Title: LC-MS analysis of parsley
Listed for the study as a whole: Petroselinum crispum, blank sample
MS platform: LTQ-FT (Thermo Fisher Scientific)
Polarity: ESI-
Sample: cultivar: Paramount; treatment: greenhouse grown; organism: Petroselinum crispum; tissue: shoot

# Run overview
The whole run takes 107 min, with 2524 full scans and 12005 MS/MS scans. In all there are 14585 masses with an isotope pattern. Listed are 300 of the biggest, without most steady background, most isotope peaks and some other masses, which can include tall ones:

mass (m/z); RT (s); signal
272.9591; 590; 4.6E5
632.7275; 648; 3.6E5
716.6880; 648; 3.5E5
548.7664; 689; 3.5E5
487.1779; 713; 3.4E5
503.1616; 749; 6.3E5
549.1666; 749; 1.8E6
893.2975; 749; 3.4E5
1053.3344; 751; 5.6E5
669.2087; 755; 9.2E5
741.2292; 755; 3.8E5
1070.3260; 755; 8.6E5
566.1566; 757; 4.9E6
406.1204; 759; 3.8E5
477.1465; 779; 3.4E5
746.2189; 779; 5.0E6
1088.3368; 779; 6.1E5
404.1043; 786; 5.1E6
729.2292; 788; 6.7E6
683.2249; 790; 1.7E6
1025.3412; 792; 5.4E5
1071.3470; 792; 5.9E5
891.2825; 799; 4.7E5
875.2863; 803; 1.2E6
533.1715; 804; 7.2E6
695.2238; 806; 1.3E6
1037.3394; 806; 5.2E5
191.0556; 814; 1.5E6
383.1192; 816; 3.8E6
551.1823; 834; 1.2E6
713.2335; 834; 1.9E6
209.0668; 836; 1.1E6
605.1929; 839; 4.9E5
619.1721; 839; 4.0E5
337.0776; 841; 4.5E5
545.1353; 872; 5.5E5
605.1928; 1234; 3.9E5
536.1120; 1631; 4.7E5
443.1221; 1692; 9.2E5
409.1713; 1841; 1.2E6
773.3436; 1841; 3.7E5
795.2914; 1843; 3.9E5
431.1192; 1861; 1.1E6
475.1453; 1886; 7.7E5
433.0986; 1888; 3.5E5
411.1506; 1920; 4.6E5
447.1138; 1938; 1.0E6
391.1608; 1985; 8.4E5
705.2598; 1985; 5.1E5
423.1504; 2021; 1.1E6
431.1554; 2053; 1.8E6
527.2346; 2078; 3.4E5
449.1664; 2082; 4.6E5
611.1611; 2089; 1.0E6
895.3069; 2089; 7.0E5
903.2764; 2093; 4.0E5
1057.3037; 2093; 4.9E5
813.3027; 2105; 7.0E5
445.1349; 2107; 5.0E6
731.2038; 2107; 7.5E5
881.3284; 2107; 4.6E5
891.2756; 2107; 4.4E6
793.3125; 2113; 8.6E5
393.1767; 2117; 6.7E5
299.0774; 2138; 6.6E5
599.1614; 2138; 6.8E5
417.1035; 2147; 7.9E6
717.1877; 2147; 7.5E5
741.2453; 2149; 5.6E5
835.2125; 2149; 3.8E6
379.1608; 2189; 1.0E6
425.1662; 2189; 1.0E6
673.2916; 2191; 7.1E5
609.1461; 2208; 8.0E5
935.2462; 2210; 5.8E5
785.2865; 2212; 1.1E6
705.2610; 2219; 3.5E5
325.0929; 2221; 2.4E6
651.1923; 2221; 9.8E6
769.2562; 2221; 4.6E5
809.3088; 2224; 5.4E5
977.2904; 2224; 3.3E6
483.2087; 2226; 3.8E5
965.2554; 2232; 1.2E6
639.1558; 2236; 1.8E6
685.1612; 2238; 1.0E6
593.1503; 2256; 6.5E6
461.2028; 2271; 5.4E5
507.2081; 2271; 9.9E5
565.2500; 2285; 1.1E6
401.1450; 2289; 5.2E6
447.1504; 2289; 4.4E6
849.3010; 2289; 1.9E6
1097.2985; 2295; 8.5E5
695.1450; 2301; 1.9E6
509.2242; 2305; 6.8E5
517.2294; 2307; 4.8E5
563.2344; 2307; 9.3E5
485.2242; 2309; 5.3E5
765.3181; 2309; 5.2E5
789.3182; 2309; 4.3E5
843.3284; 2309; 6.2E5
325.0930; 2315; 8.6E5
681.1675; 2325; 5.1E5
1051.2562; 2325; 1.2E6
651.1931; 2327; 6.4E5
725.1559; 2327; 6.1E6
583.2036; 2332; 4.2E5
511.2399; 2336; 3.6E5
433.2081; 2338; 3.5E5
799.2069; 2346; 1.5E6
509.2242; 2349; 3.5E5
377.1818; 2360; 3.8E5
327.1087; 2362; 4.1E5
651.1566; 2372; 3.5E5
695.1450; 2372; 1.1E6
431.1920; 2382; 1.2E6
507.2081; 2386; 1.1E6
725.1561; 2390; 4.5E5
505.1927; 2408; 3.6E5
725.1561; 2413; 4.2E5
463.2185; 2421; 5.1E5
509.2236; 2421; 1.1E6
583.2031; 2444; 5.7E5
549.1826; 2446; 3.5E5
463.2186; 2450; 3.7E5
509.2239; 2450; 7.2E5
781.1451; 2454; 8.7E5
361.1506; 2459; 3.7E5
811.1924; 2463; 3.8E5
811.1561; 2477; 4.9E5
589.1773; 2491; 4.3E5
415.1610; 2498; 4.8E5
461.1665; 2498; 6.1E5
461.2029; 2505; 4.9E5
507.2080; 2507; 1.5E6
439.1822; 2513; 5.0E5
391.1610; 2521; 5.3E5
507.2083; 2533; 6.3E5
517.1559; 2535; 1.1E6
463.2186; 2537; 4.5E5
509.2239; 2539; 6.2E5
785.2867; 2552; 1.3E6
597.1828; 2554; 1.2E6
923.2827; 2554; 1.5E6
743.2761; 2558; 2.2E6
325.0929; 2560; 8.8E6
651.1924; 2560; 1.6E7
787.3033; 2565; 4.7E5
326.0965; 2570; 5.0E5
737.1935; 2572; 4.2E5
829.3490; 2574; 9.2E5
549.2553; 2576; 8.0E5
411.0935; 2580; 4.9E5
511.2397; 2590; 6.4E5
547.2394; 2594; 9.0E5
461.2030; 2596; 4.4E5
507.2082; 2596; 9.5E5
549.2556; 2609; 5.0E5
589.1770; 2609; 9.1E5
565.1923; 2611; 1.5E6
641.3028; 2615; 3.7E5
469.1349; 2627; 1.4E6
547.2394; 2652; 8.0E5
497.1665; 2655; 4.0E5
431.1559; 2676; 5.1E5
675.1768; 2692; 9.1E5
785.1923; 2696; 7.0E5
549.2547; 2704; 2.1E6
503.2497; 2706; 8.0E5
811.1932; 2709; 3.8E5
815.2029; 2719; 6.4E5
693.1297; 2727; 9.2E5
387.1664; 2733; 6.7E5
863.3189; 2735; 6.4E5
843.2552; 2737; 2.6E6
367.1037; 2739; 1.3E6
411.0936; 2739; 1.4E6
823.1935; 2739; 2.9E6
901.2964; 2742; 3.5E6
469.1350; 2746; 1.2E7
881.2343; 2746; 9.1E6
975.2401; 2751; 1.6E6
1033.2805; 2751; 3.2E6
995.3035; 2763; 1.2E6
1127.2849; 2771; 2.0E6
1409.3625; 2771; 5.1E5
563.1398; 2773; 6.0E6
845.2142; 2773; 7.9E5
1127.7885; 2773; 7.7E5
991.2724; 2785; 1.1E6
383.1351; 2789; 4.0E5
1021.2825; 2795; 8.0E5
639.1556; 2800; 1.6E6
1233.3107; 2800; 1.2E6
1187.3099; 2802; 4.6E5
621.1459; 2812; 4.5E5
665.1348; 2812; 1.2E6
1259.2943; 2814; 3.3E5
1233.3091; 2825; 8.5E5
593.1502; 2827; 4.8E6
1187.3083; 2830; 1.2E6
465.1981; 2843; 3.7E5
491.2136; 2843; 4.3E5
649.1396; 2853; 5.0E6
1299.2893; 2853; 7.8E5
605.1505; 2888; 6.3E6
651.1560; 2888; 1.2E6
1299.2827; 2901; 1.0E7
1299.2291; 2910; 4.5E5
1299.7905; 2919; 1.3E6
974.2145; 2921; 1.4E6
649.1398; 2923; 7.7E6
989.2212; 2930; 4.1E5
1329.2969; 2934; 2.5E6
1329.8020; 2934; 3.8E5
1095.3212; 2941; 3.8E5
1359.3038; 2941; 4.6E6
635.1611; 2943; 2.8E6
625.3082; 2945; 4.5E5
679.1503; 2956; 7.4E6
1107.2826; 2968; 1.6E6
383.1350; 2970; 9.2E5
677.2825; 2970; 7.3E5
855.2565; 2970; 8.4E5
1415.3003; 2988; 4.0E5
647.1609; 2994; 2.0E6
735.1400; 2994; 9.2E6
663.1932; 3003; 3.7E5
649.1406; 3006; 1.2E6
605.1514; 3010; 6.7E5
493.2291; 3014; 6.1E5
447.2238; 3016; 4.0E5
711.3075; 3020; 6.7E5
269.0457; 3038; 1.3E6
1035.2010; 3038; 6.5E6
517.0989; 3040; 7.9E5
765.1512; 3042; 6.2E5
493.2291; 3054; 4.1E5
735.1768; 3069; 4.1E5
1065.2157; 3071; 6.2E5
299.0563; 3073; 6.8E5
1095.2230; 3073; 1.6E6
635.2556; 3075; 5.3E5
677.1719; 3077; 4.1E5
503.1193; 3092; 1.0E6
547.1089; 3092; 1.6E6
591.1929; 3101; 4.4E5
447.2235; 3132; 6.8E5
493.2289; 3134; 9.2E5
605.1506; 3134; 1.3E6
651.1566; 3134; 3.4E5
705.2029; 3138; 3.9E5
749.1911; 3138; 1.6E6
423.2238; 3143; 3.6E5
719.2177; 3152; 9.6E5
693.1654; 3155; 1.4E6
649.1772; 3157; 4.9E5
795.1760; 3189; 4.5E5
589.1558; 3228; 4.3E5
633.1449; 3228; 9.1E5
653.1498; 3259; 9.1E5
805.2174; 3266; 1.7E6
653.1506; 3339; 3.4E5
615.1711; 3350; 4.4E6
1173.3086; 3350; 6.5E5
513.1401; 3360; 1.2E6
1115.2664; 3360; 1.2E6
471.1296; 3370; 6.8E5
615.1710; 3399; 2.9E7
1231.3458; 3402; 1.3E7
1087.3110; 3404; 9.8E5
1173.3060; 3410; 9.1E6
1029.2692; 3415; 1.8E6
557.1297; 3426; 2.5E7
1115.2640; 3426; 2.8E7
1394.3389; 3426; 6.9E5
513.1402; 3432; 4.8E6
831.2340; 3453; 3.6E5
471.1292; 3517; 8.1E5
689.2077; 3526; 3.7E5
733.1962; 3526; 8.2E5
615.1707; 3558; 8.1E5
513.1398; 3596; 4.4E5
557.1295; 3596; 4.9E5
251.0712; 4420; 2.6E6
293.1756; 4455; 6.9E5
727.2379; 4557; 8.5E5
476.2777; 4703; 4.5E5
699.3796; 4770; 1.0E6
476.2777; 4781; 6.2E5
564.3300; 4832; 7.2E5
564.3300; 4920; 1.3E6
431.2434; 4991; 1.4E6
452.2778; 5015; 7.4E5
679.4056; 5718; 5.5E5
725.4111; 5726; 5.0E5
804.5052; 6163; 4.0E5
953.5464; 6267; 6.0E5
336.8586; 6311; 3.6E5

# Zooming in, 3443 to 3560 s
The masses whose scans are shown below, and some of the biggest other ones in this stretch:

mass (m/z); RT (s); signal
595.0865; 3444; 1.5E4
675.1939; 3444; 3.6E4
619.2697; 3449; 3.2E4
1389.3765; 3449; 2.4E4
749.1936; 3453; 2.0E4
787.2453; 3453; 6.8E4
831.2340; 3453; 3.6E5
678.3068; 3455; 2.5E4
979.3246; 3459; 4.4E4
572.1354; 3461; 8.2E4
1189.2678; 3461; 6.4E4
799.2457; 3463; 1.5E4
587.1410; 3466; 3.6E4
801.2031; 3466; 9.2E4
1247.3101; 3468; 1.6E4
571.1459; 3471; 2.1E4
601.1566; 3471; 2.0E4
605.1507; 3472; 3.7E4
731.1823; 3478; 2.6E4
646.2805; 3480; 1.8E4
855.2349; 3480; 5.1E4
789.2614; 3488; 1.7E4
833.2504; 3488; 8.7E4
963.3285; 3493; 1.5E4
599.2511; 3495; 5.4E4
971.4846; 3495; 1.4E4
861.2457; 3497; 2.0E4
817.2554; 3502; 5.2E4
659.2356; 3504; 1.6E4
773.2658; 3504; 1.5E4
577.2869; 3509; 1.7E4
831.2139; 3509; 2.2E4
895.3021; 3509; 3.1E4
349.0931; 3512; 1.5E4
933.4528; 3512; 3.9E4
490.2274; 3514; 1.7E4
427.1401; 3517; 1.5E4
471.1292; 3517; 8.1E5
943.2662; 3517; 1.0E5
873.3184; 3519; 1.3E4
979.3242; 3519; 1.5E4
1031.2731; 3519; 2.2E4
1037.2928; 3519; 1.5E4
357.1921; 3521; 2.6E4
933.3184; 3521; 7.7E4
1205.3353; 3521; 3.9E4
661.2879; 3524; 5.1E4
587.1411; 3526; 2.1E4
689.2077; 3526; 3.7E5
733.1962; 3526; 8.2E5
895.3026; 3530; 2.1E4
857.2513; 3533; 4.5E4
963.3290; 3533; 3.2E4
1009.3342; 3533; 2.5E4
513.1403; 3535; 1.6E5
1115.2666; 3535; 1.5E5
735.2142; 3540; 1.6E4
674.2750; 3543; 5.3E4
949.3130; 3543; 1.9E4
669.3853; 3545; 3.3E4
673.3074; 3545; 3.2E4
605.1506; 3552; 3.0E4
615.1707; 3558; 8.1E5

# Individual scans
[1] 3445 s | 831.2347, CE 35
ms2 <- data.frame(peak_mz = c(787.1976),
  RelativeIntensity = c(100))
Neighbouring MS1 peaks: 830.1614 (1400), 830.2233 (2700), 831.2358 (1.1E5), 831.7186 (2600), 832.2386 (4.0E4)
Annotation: Best ion formula, uncertain: C39H43O20-. A better scan would help confirm this. Much of the strong signal is not assigned to this ion.

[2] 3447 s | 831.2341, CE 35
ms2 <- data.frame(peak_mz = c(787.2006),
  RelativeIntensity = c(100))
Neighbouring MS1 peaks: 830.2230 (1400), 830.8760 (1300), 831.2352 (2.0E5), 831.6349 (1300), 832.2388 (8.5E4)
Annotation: Best ion formula, uncertain: C39H43O20-. A better scan would help confirm this. Much of the strong signal is not assigned to this ion.

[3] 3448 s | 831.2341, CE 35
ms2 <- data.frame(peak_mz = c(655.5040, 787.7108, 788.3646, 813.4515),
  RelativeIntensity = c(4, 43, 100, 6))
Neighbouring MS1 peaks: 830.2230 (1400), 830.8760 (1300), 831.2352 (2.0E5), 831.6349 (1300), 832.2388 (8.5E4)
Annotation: Best ion formula, uncertain: C39H43O20-. A better scan would help confirm this. Much of the strong signal is not assigned to this ion.

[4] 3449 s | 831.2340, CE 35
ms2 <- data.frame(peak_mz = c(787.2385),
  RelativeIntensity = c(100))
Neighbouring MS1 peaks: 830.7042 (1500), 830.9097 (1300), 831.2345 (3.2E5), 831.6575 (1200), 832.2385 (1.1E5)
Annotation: Best ion formula, uncertain: C39H43O20-. A better scan would help confirm this.

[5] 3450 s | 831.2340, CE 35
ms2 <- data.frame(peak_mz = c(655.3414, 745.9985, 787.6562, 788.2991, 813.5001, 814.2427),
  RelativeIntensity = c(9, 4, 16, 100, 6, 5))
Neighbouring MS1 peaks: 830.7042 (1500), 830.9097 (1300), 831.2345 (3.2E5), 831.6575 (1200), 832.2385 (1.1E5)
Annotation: Best ion formula, uncertain: C39H43O20-. A better scan would help confirm this. Much of the strong signal is not assigned to this ion.

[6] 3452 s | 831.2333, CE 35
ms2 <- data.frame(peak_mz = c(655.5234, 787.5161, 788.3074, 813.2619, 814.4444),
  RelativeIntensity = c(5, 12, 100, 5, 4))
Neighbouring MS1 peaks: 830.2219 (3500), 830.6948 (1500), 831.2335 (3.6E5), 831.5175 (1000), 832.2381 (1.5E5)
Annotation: Best ion formula, uncertain: C39H43O20-. A better scan would help confirm this. Much of the strong signal is not assigned to this ion.

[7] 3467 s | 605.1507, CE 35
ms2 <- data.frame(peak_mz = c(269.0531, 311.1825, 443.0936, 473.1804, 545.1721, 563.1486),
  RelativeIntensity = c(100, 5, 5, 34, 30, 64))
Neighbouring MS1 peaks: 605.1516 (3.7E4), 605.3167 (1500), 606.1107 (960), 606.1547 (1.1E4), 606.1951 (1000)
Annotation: Composition C28H29O15-; not identified further. A better scan would help confirm this.

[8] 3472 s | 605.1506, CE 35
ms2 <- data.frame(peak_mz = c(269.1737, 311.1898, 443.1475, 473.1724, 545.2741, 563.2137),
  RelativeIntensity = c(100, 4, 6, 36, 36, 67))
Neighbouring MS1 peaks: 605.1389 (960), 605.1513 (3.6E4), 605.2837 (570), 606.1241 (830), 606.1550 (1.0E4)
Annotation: Best ion formula, uncertain: C28H29O15-. A better scan would help confirm this. Much of the strong signal is not assigned to this ion.

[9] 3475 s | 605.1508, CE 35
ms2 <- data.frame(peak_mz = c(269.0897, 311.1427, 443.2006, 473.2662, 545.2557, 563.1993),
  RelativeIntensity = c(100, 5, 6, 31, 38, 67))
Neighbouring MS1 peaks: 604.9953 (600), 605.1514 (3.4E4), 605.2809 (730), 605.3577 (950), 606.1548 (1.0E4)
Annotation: Best ion formula, uncertain: C28H29O15-. A better scan would help confirm this. Much of the strong signal is not assigned to this ion.

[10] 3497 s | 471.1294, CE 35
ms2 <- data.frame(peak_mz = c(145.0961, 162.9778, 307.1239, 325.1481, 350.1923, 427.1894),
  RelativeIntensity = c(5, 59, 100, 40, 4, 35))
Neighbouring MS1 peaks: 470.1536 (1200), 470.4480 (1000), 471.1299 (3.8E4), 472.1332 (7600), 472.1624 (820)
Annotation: Ranked ion formulas (unconfirmed): C27H24N2O2PS- 0.15.

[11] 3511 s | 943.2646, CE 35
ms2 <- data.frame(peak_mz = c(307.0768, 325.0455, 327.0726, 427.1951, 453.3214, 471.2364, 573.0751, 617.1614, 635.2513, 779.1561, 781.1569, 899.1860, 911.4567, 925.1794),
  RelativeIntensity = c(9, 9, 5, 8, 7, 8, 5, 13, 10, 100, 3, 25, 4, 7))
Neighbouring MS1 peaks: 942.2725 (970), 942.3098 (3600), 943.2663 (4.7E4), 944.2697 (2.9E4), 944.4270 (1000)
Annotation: Best ion formula, uncertain: C48H47O20-. A better scan would help confirm this.

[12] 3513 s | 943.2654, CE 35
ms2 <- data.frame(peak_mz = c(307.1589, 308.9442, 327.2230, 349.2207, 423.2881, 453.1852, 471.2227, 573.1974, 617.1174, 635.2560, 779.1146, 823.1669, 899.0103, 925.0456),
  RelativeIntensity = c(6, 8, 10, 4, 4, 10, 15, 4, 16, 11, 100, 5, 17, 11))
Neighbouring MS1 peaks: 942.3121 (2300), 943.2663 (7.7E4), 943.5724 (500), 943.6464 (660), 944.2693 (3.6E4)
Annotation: Best ion formula, uncertain: C48H47O20-. A better scan would help confirm this.

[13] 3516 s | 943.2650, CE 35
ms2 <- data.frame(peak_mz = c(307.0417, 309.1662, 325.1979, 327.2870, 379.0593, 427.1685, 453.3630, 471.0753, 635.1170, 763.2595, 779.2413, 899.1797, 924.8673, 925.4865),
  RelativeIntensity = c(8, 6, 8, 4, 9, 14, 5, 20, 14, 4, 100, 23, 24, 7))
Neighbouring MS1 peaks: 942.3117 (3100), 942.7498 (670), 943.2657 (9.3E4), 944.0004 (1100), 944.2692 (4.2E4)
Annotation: Best ion formula, uncertain: C48H47O20-. A better scan would help confirm this.

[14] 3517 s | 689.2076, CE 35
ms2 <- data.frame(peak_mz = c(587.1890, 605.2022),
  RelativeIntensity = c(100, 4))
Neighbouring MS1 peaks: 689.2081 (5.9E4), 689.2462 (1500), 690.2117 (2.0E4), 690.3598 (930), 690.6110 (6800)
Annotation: Best ion formula, uncertain: C33H37O16-. A better scan would help confirm this. Much of the strong signal is not assigned to this ion.

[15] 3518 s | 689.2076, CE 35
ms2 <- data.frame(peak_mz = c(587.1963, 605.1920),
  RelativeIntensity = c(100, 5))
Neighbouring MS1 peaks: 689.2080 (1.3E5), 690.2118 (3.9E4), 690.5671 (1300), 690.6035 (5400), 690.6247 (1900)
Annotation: Best ion formula, uncertain: C33H37O16-. A better scan would help confirm this.

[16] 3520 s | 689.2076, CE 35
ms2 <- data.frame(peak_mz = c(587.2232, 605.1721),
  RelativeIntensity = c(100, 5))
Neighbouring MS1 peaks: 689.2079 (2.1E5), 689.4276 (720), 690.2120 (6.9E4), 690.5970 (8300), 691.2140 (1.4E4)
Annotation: Best ion formula, uncertain: C33H37O16-. A better scan would help confirm this. Much of the strong signal is not assigned to this ion.

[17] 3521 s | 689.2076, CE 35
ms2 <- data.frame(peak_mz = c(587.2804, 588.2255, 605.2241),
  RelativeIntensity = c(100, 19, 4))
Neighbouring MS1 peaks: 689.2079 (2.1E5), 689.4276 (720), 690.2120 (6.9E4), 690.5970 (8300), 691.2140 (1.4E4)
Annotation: Best ion formula, uncertain: C33H37O16-. A better scan would help confirm this. Much of the strong signal is not assigned to this ion.

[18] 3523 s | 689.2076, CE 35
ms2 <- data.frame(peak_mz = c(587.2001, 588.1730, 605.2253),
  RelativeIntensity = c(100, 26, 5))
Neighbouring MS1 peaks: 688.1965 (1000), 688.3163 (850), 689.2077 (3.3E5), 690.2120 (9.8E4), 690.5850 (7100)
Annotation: Best ion formula, uncertain: C33H37O16-. A better scan would help confirm this.

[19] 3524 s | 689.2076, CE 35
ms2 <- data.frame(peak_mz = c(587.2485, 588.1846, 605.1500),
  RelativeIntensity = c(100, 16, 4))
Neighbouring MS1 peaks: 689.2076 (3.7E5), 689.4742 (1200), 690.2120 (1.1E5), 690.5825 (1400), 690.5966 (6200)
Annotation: Best ion formula, uncertain: C33H37O16-. A better scan would help confirm this. Much of the strong signal is not assigned to this ion.

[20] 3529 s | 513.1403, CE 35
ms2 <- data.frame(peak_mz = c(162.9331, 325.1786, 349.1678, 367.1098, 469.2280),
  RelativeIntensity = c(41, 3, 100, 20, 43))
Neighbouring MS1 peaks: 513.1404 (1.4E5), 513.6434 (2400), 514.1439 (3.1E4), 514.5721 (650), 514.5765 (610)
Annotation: Composition C26H25O11-; not identified further. A better scan would help confirm this. Much of the strong signal is not assigned to this ion.

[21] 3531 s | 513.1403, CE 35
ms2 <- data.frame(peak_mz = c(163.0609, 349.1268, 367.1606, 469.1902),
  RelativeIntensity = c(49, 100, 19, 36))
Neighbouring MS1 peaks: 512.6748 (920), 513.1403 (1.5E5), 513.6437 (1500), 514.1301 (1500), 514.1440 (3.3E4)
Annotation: Composition C26H25O11-; not identified further. A better scan would help confirm this.

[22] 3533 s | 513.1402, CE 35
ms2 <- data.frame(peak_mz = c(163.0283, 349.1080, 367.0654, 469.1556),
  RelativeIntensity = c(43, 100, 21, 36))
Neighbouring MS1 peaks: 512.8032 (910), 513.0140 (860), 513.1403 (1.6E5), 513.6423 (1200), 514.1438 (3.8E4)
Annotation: Composition C26H25O11-; not identified further. A better scan would help confirm this.
Fragment ions:
- 349.1080 C21H17O5-

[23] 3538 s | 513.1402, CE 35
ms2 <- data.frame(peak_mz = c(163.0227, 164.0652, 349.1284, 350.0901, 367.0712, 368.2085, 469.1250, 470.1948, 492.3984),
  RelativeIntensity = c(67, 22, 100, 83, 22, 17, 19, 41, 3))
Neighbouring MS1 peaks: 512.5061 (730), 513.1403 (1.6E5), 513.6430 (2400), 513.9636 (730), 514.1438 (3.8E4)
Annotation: Composition C26H25O11-; not identified further. A better scan would help confirm this. Much of the strong signal is not assigned to this ion.

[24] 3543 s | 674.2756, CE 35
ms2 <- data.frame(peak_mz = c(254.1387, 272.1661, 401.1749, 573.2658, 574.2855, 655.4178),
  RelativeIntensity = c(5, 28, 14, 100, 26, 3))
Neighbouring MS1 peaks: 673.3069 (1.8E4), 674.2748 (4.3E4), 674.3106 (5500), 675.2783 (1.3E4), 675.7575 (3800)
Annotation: Ranked ion formulas (unconfirmed): C33H44N3O10S- 0.26.

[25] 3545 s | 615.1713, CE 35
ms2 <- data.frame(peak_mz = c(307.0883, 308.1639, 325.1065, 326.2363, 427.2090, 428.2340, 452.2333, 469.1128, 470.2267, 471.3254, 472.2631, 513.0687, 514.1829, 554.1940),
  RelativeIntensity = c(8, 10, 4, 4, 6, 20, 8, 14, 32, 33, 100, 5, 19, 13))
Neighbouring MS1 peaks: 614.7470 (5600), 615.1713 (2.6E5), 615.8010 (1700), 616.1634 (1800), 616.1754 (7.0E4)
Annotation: Best ion formula, uncertain: C30H31O14-. Much of the strong signal is not assigned to this ion.

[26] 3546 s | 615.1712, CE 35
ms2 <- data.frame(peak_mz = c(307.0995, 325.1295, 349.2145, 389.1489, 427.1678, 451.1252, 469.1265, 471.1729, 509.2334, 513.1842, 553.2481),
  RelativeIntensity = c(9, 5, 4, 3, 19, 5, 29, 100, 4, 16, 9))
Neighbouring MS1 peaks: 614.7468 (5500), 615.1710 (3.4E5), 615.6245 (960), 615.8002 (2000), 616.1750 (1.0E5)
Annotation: Ranked ion formulas (unconfirmed): C22H37N2O14P2- 0.10.

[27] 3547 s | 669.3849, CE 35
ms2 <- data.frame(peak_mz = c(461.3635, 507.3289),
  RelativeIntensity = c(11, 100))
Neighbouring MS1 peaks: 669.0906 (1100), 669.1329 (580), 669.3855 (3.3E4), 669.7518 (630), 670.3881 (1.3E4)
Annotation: Best ion formula, uncertain: C35H57O12-. A better scan would help confirm this.

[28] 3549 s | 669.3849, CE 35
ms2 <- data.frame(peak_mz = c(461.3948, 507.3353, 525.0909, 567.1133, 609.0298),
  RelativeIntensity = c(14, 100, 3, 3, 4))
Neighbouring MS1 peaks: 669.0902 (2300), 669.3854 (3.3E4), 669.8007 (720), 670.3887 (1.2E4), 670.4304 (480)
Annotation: Best ion formula, uncertain: C35H57O12-. A better scan would help confirm this.

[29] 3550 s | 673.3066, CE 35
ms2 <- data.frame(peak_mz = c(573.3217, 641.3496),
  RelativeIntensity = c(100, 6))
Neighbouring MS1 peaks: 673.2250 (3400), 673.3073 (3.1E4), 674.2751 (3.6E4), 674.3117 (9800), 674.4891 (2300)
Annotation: Ranked ion formulas (unconfirmed): C36H51O8P2- 0.44.

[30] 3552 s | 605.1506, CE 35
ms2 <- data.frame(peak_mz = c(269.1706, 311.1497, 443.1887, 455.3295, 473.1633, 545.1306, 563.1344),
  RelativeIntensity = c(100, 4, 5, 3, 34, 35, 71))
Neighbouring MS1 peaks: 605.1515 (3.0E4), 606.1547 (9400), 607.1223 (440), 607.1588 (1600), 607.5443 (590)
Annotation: Composition C28H29O15-; not identified further. Much of the strong signal is not assigned to this ion.

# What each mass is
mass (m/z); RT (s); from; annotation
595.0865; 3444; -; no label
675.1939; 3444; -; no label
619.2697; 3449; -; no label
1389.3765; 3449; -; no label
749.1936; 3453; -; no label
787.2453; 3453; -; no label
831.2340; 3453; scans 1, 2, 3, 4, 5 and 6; tentatively C39H43O20- (the spectrum may be mixed)
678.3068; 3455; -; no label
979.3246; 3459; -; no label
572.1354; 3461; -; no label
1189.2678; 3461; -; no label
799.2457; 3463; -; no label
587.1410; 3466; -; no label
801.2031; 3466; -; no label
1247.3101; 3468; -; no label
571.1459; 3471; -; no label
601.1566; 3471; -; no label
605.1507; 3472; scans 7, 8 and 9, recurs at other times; probably C28H29O15- (perhaps background, or a peak's tail)
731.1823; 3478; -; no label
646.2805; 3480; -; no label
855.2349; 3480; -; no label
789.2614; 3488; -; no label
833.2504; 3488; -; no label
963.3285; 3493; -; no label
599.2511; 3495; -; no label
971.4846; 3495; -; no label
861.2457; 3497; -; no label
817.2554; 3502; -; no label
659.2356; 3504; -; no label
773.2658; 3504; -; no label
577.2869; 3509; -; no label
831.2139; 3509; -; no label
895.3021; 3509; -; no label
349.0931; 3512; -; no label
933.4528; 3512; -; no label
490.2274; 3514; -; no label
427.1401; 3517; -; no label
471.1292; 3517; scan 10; no label
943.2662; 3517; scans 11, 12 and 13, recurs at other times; tentatively C48H47O20- (perhaps background, or a peak's tail)
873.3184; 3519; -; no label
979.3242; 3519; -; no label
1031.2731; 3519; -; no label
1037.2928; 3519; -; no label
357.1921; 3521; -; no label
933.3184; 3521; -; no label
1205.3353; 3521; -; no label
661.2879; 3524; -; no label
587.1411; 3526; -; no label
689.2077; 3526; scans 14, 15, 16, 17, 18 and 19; tentatively C33H37O16- (the spectrum may be mixed)
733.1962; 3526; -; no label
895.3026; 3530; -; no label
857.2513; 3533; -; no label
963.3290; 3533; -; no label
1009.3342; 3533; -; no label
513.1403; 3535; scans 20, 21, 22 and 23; probably C26H25O11- (the spectrum may be mixed)
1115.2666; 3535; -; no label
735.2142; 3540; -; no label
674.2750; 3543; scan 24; no label
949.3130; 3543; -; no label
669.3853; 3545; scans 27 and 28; tentatively C35H57O12-
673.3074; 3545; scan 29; no label
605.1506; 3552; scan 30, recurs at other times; probably C28H29O15- (the spectrum may be mixed) (perhaps background, or a peak's tail)
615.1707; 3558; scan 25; tentatively C30H31O14- (the spectrum may be mixed)